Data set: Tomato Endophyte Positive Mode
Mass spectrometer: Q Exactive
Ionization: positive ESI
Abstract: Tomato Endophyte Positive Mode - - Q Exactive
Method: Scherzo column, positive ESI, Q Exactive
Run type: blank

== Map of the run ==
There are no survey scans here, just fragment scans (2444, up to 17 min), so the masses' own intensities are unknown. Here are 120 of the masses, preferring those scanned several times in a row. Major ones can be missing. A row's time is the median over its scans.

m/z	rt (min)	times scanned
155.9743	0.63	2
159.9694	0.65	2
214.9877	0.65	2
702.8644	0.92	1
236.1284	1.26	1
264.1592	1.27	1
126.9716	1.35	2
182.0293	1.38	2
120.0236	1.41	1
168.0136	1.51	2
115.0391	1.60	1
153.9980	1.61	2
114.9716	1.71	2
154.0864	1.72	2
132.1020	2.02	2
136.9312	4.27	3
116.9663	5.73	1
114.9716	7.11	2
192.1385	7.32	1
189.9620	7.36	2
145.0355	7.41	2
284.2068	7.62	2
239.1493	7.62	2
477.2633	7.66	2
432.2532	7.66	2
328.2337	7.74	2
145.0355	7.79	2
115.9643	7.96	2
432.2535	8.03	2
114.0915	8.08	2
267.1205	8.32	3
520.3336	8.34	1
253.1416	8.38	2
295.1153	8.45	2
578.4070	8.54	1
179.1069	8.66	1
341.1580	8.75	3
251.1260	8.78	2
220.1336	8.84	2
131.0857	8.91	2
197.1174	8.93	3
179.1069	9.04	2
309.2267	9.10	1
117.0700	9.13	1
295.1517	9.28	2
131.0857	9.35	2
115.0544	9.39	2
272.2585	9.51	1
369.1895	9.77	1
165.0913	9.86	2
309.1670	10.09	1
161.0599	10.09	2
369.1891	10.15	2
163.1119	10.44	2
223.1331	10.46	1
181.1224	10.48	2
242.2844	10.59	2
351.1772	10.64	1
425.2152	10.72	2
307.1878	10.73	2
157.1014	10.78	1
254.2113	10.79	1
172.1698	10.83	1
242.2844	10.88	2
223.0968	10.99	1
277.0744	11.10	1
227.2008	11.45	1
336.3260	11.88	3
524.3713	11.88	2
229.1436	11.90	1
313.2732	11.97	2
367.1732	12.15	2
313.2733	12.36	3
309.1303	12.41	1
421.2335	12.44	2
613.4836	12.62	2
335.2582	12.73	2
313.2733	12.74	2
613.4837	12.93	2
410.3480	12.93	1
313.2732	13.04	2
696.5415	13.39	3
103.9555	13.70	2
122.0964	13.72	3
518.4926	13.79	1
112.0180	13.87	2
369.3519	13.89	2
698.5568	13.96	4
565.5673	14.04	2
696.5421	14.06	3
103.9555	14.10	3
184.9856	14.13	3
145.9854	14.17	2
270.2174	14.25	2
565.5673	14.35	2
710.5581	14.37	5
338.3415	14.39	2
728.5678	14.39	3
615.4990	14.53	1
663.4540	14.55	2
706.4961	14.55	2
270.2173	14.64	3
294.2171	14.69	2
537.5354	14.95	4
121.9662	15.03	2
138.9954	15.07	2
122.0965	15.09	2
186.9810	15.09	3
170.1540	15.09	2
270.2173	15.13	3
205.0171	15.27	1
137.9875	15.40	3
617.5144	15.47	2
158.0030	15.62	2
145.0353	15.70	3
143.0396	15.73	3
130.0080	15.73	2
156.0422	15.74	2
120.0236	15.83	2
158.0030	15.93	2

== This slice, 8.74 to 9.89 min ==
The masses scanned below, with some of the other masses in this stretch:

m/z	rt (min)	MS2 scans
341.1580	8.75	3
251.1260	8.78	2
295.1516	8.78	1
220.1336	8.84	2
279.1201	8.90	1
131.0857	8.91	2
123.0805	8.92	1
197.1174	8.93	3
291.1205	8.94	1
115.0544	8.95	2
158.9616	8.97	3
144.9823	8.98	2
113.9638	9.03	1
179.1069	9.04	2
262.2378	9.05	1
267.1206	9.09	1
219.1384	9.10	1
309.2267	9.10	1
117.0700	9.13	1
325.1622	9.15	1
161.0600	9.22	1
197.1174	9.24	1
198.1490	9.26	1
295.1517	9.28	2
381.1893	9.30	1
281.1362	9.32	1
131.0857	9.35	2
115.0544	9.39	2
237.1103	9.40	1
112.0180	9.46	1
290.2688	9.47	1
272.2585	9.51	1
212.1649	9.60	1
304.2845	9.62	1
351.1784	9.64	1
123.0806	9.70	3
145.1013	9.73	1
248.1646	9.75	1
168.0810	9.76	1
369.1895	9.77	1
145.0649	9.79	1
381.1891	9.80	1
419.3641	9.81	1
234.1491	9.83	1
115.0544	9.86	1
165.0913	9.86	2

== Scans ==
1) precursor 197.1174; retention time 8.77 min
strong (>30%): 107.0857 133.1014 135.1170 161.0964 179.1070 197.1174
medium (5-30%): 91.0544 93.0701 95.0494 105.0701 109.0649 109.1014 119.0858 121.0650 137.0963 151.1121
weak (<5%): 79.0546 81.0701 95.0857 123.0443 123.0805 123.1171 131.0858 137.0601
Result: C11H16O3, seen as [M+H]+. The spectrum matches Loliolide, CC1(C)CC(O)CC2(C)OC(=O)C=C12 (MSI level 2). Compound class: Benzofurans.
Peak assignments: 79.0546: C6H7+; 81.0701: C6H9+; 91.0544: C7H7+; 93.0701: C7H9+; 95.0494: C6H7O+; 95.0857: C7H11+; 105.0701: C8H9+ loss of C3H8O3; 107.0857: C8H11+ loss of C3H6O3; 109.0649: C7H9O+ loss of C4H8O2; 109.1014: C8H13+ loss of C3H4O3; 119.0858: C9H11+ loss of C2H6O3; 121.0650: C8H9O+ loss of C3H8O2; 123.0443: C7H7O2+ loss of C4H10O; 123.0805: C8H11O+ loss of C3H6O2; 123.1171: C9H15+ loss of C2H2O3; 131.0858: C10H11+; 133.1014: C10H13+ loss of CH2O2 + H2O; 135.1170: C10H15+ loss of CH2O3; 137.0601: C8H9O2+ loss of C3H8O; 137.0963: C9H13O+ loss of C2H4O2; 151.1121: C10H15O+ loss of CH2O2; 161.0964: C11H13O+ loss of 2 H2O; 179.1070: C11H15O2+ loss of H2O; 197.1174: C11H17O3+ precursor

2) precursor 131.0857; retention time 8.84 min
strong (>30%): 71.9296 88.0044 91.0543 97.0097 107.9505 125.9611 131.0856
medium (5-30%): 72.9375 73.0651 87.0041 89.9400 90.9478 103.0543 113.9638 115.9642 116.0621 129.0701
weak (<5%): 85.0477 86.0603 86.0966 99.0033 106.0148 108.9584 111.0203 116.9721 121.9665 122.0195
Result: Best ion formula, uncertain: C10H11+. Much of the strong signal is not assigned to this ion.

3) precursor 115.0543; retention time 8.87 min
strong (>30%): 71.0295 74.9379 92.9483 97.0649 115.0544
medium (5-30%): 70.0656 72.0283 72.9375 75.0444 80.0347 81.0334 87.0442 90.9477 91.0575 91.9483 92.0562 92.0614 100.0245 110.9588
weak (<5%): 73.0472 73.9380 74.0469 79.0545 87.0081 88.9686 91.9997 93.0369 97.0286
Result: Best ion formula, uncertain: C9H7+. May be an in-source fragment. Much of the strong signal is not assigned to this ion.

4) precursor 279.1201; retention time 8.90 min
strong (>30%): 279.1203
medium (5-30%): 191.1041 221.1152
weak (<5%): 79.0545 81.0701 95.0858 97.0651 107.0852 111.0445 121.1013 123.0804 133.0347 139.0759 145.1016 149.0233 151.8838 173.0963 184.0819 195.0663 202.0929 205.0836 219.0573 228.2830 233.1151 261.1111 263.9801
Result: C13H20NaO5+; most likely C13H20O5 as [M+Na]+. No structure assigned. This scan alone may not settle the call. Confidence 0.77.
Peak assignments: 81.0701: C6H9+; 95.0858: C7H11+; 97.0651: C6H9O+; 107.0852: C8H11+; 111.0445: C6H7O2+; 123.0804: C8H11O+; 139.0759: C8H11O2+; 145.1016: C11H13+; 149.0233: C8H5O3+; 173.0963: C12H13O+; 191.1041: C10H16NaO2+ loss of C3H4O3; 195.0663: C10H11O4+; 205.0836: C10H14NaO3+ loss of C3H6O2; 221.1152: C11H18NaO3+ loss of C2H2O2; 233.1151: C12H18NaO3+ loss of CH2O2; 279.1203: C13H20NaO5+ precursor

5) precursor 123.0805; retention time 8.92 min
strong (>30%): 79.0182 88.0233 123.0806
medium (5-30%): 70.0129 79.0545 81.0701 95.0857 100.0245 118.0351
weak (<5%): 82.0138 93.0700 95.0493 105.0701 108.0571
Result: C8H11O+; most likely C8H10O as [M+H]+. No structure assigned. Confidence 1.00.
Peak assignments: 79.0182: C5H3O+ loss of C3H8; 79.0545: C6H7+ loss of C2H4O; 81.0701: C6H9+ loss of C2H2O; 95.0493: C6H7O+ loss of C2H4; 95.0857: C7H11+ loss of CO; 123.0806: C8H11O+ precursor
Candidates for C8H10O [M+H]+, with the chance of each: 4-Ethylphenol, CCc1ccc(O)cc1, p=7%; 1-Phenylethanol, CC(O)c1ccccc1, p=5%; 2-Methylbenzyl alcohol, Cc1ccccc1CO, p=4%; 2,6-Xylenol, Cc1cccc(C)c1O, p=3%; other, p=81%

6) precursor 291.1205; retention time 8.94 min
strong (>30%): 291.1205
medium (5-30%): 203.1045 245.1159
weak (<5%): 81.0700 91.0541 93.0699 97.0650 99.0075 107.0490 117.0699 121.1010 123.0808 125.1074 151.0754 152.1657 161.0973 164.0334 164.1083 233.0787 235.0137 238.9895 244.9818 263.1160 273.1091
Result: Best ion formula, uncertain: C14H20NaO5+. Confidence 0.86.
Peak assignments: 81.0700: C6H9+; 91.0541: C7H7+; 93.0699: C7H9+; 97.0650: C6H9O+; 99.0075: C4H3O3+; 107.0490: C7H7O+; 117.0699: C9H9+; 121.1010: C9H13+; 123.0808: C8H11O+; 151.0754: C9H11O2+; 203.1045: C11H16NaO2+ loss of C3H4O3; 233.0787: C11H14NaO4+ loss of C3H6O; 245.1159: C13H18NaO3+ loss of CH2O2; 273.1091: C14H18NaO4+ loss of H2O; 291.1205: C14H20NaO5+ precursor

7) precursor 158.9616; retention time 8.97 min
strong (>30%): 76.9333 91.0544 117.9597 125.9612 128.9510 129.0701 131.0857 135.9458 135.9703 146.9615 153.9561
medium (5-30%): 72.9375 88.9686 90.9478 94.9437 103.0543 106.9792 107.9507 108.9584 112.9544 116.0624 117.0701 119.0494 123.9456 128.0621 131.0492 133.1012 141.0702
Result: Likely salt cluster ion. Confidence 0.80.

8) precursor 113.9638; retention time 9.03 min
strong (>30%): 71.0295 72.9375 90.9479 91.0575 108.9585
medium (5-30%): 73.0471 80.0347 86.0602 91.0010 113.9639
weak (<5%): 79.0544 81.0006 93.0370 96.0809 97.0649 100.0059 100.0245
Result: Reads as iron adduct ion (FeC2H4NO+). Confidence 0.97.

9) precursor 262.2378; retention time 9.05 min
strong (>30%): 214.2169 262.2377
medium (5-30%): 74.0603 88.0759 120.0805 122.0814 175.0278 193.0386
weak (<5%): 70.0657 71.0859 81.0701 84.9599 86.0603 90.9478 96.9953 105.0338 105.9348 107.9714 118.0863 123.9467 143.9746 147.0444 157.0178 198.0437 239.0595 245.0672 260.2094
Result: Best ion formula, uncertain: C14H32NO3+. Confidence 0.86.
Peak assignments: 74.0603: C3H8NO+; 88.0759: C4H10NO+; 118.0863: C5H12NO2+; 122.0814: C4H12NO3+; 214.2169: C13H28NO+ loss of CH4O2; 262.2377: C14H32NO3+ precursor

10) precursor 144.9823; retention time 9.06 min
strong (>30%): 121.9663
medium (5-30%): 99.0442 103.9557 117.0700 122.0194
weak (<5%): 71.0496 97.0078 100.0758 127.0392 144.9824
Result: Likely inorganic or metal-containing ion. Confidence 0.80.

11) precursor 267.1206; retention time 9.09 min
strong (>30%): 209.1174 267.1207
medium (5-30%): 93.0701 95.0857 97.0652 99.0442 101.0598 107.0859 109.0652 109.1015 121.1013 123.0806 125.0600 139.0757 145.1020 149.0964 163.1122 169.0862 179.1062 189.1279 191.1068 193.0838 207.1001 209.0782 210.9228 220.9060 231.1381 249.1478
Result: C12H20NaO5+; most likely C12H20O5 as [M+Na]+. No structure assigned. Confidence 0.93.
Peak assignments: 93.0701: C7H9+; 95.0857: C7H11+; 97.0652: C6H9O+; 99.0442: C5H7O2+; 101.0598: C5H9O2+; 107.0859: C8H11+; 109.0652: C7H9O+; 109.1015: C8H13+; 121.1013: C9H13+; 123.0806: C8H11O+; 125.0600: C7H9O2+; 139.0757: C8H11O2+; 145.1020: C11H13+; 149.0964: C10H13O+; 163.1122: C11H15O+; 169.0862: C9H13O3+ loss of C3H7NaO2; 179.1062: C11H15O2+; 191.1068: C12H15O2+; 193.0838: C9H14NaO3+ loss of C3H6O2; 207.1001: C10H16NaO3+ loss of C2H4O2; 209.0782: C9H14NaO4+ loss of C3H6O; 209.1174: C12H17O3+; 267.1207: C12H20NaO5+ precursor

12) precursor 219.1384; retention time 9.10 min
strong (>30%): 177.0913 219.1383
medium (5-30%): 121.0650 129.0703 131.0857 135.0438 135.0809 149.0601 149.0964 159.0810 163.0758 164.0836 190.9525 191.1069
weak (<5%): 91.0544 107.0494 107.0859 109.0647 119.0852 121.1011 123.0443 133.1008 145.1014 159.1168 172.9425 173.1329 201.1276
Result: The ion is C14H19O2+. Confidence 0.99.
Peak assignments: 121.0650: C8H9O+ loss of C6H10O; 129.0703: C10H9+ loss of C4H10O2; 131.0857: C10H11+ loss of C4H8O2; 135.0438: C8H7O2+ loss of C6H12; 135.0809: C9H11O+ loss of C5H8O; 149.0601: C9H9O2+ loss of C5H10; 149.0964: C10H13O+ loss of C4H6O; 159.0810: C11H11O+ loss of C3H8O; 163.0758: C10H11O2+ loss of C4H8; 164.0836: C10H12O2+•; 177.0913: C11H13O2+ loss of C3H6; 191.1069: C12H15O2+ loss of C2H4; 219.1383: C14H19O2+ precursor
Candidates for C14H18O2 [M+H]+, with the chance of each: 2,2,7,7-tetramethyl-3,6-dihydrofuro[3,2-g][1]benzofuran, CC1(C)Cc2ccc3c(c2O1)OC(C)(C)C3, p=12%; 3,8-dimethyl-2,3,4,7,8,9-hexahydropyrano[2,3-g]chromene, CC1COc2cc3c(cc2C1)OCC(C)C3, p=5%; 2,2-dimethyl-7-(2-methylprop-2-enoxy)-3H-1-benzofuran, C=C(C)COc1cccc2c1OC(C)(C)C2, p=4%; other, p=79%

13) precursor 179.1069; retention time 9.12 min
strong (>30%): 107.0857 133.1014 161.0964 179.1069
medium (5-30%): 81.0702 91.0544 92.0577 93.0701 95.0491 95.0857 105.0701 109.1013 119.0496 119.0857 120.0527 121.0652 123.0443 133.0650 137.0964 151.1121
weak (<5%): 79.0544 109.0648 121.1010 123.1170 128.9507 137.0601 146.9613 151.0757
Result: The ion is C11H15O2+. Confidence 1.00.
Peak assignments: 79.0544: C6H7+; 81.0702: C6H9+ loss of C5H6O2; 91.0544: C7H7+ loss of C4H8O2; 93.0701: C7H9+ loss of C4H6O2; 95.0491: C6H7O+ loss of C5H8O; 95.0857: C7H11+ loss of C4H4O2; 105.0701: C8H9+ loss of C3H6O2; 107.0857: C8H11+ loss of C3H4O2; 109.0648: C7H9O+ loss of C4H6O; 109.1013: C8H13+ loss of C3H2O2; 119.0496: C8H7O+ loss of C3H8O; 119.0857: C9H11+ loss of C2H4O2; 121.0652: C8H9O+ loss of C3H6O; 121.1010: C9H13+ loss of C2H2O2; 123.0443: C7H7O2+ loss of C4H8; 123.1170: C9H15+ loss of C2O2; 133.0650: C9H9O+ loss of C2H6O; 133.1014: C10H13+ loss of CH2O2; 137.0601: C8H9O2+ loss of C3H6; 137.0964: C9H13O+ loss of C2H2O; 151.0757: C9H11O2+ loss of C2H4; 151.1121: C10H15O+ loss of CO; 161.0964: C11H13O+ loss of H2O; 179.1069: C11H15O2+ precursor

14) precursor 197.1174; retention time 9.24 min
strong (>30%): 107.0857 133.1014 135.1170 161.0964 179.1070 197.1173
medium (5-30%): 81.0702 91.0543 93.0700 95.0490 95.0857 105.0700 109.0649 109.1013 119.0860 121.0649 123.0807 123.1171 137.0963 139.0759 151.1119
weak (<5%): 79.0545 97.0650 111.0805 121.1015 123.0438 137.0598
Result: C11H16O3, seen as [M+H]+. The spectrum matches Loliolide, CC1(C)CC(O)CC2(C)OC(=O)C=C12 (MSI level 2). Compound class: Organoheterocyclic compounds > Benzofurans.
Peak assignments: 79.0545: C6H7+; 81.0702: C6H9+; 91.0543: C7H7+; 93.0700: C7H9+; 95.0490: C6H7O+; 95.0857: C7H11+; 105.0700: C8H9+ loss of C3H8O3; 107.0857: C8H11+ loss of C3H6O3; 109.0649: C7H9O+ loss of C4H8O2; 109.1013: C8H13+ loss of C3H4O3; 119.0860: C9H11+ loss of C2H6O3; 121.0649: C8H9O+ loss of C3H8O2; 123.0438: C7H7O2+ loss of C4H10O; 123.0807: C8H11O+ loss of C3H6O2; 123.1171: C9H15+ loss of C2H2O3; 133.1014: C10H13+ loss of CH2O2 + H2O; 135.1170: C10H15+ loss of CH2O3; 137.0598: C8H9O2+ loss of C3H8O; 137.0963: C9H13O+ loss of C2H4O2; 151.1119: C10H15O+ loss of CH2O2; 161.0964: C11H13O+ loss of 2 H2O; 179.1070: C11H15O2+ loss of H2O; 197.1173: C11H17O3+ precursor

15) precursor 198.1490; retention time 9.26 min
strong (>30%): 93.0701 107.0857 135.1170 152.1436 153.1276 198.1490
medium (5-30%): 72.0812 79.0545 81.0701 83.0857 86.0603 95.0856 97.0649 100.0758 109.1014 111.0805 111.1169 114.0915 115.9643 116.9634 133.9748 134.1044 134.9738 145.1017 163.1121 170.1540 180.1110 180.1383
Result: The ion is C11H20NO2+. Confidence 1.00.
Peak assignments: 72.0812: C4H10N+; 79.0545: C6H7+; 81.0701: C6H9+; 83.0857: C6H11+; 86.0603: C4H8NO+; 93.0701: C7H9+; 95.0856: C7H11+; 97.0649: C6H9O+; 100.0758: C5H10NO+ loss of C6H10O; 107.0857: C8H11+ loss of C3H9NO2; 109.1014: C8H13+ loss of C3H7NO2; 111.0805: C7H11O+ loss of C4H9NO; 111.1169: C8H15+ loss of C3H5NO2; 114.0915: C6H12NO+ loss of C5H8O; 135.1170: C10H15+ loss of CH5NO2; 145.1017: C11H13+ loss of 2 H2O + NH3; 152.1436: C10H18N+ loss of CH2O2; 153.1276: C10H17O+ loss of CH3NO; 163.1121: C11H15O+ loss of H2O + NH3; 170.1540: C10H20NO+ loss of CO; 180.1383: C11H18NO+ loss of H2O; 198.1490: C11H20NO2+ precursor

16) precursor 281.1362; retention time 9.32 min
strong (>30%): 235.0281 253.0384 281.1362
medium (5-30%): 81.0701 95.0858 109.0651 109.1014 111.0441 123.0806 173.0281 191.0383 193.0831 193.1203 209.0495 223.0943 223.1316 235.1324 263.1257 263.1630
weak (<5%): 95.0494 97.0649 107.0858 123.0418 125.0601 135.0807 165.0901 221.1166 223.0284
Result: Precursor loses H2O to 263.1257. By mass alone: 125.0601 C7H9O2+, 123.0806 C8H11O+, 111.0441 C6H7O2+, 109.1014 C8H13+, 109.0651 C7H9O+, 107.0858 C8H11+, 97.0649 C6H9O+, 95.0858 C7H11+, 95.0494 C6H7O+, 81.0701 C6H9+. No confident formula. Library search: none.

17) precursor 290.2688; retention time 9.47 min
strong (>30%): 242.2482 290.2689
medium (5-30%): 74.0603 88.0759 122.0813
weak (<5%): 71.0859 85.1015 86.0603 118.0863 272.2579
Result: The ion is C16H36NO3+. Confidence 0.99. Class: Organonitrogen compounds.
Peak assignments: 71.0859: C5H11+; 74.0603: C3H8NO+; 88.0759: C4H10NO+; 118.0863: C5H12NO2+; 122.0813: C4H12NO3+; 242.2482: C15H32NO+ loss of CH4O2; 272.2579: C16H34NO2+ loss of H2O; 290.2689: C16H36NO3+ precursor

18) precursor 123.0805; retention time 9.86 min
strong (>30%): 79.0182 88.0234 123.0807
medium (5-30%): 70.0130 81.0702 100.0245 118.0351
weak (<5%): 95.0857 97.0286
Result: C8H11O+; most likely C8H10O as [M+H]+. No structure assigned. Confidence 0.96.
Peak assignments: 79.0182: C5H3O+ loss of C3H8; 81.0702: C6H9+ loss of C2H2O; 95.0857: C7H11+ loss of CO; 123.0807: C8H11O+ precursor

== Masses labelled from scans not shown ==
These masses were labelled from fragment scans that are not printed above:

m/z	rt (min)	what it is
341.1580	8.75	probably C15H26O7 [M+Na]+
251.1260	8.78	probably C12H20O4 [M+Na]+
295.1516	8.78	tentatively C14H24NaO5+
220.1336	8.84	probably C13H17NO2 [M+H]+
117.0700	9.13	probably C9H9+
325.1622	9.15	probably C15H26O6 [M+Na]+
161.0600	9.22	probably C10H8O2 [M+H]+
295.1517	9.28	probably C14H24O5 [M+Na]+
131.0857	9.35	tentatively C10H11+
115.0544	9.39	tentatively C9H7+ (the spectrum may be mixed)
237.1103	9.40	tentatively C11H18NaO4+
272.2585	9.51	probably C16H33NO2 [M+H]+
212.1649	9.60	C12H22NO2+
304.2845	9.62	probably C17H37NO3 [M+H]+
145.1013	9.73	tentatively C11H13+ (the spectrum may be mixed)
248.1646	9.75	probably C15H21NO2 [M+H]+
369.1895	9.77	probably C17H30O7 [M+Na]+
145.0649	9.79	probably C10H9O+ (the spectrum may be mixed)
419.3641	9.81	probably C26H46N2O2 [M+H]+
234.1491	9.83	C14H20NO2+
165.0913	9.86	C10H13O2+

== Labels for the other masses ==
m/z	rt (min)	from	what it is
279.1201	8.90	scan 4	probably C13H20O5 [M+Na]+
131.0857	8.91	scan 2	tentatively C10H11+ (the spectrum may be mixed)
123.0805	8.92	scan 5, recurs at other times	probably C8H10O [M+H]+ (perhaps background, or a peak's tail)
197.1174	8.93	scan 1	putatively Loliolide, C11H16O3 [M+H]+
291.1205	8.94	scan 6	tentatively C14H20NaO5+
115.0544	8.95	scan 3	tentatively C9H7+ (the spectrum may be mixed)
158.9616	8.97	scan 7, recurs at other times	probably a salt cluster ion (perhaps background, or a peak's tail)
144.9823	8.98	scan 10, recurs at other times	probably an inorganic or metal-containing ion (perhaps background, or a peak's tail)
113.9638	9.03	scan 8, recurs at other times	probably an iron adduct ion (perhaps background, or a peak's tail)
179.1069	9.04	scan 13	C11H15O2+
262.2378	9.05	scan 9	tentatively C14H32NO3+
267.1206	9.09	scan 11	probably C12H20O5 [M+Na]+
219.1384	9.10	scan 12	C14H19O2+
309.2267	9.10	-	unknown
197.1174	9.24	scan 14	putatively Loliolide, C11H16O3 [M+H]+
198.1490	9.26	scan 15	C11H20NO2+
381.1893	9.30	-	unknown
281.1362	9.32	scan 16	unknown
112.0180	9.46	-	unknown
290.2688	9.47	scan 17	C16H36NO3+
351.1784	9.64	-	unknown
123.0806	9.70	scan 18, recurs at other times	probably C8H10O [M+H]+ (perhaps background, or a peak's tail)
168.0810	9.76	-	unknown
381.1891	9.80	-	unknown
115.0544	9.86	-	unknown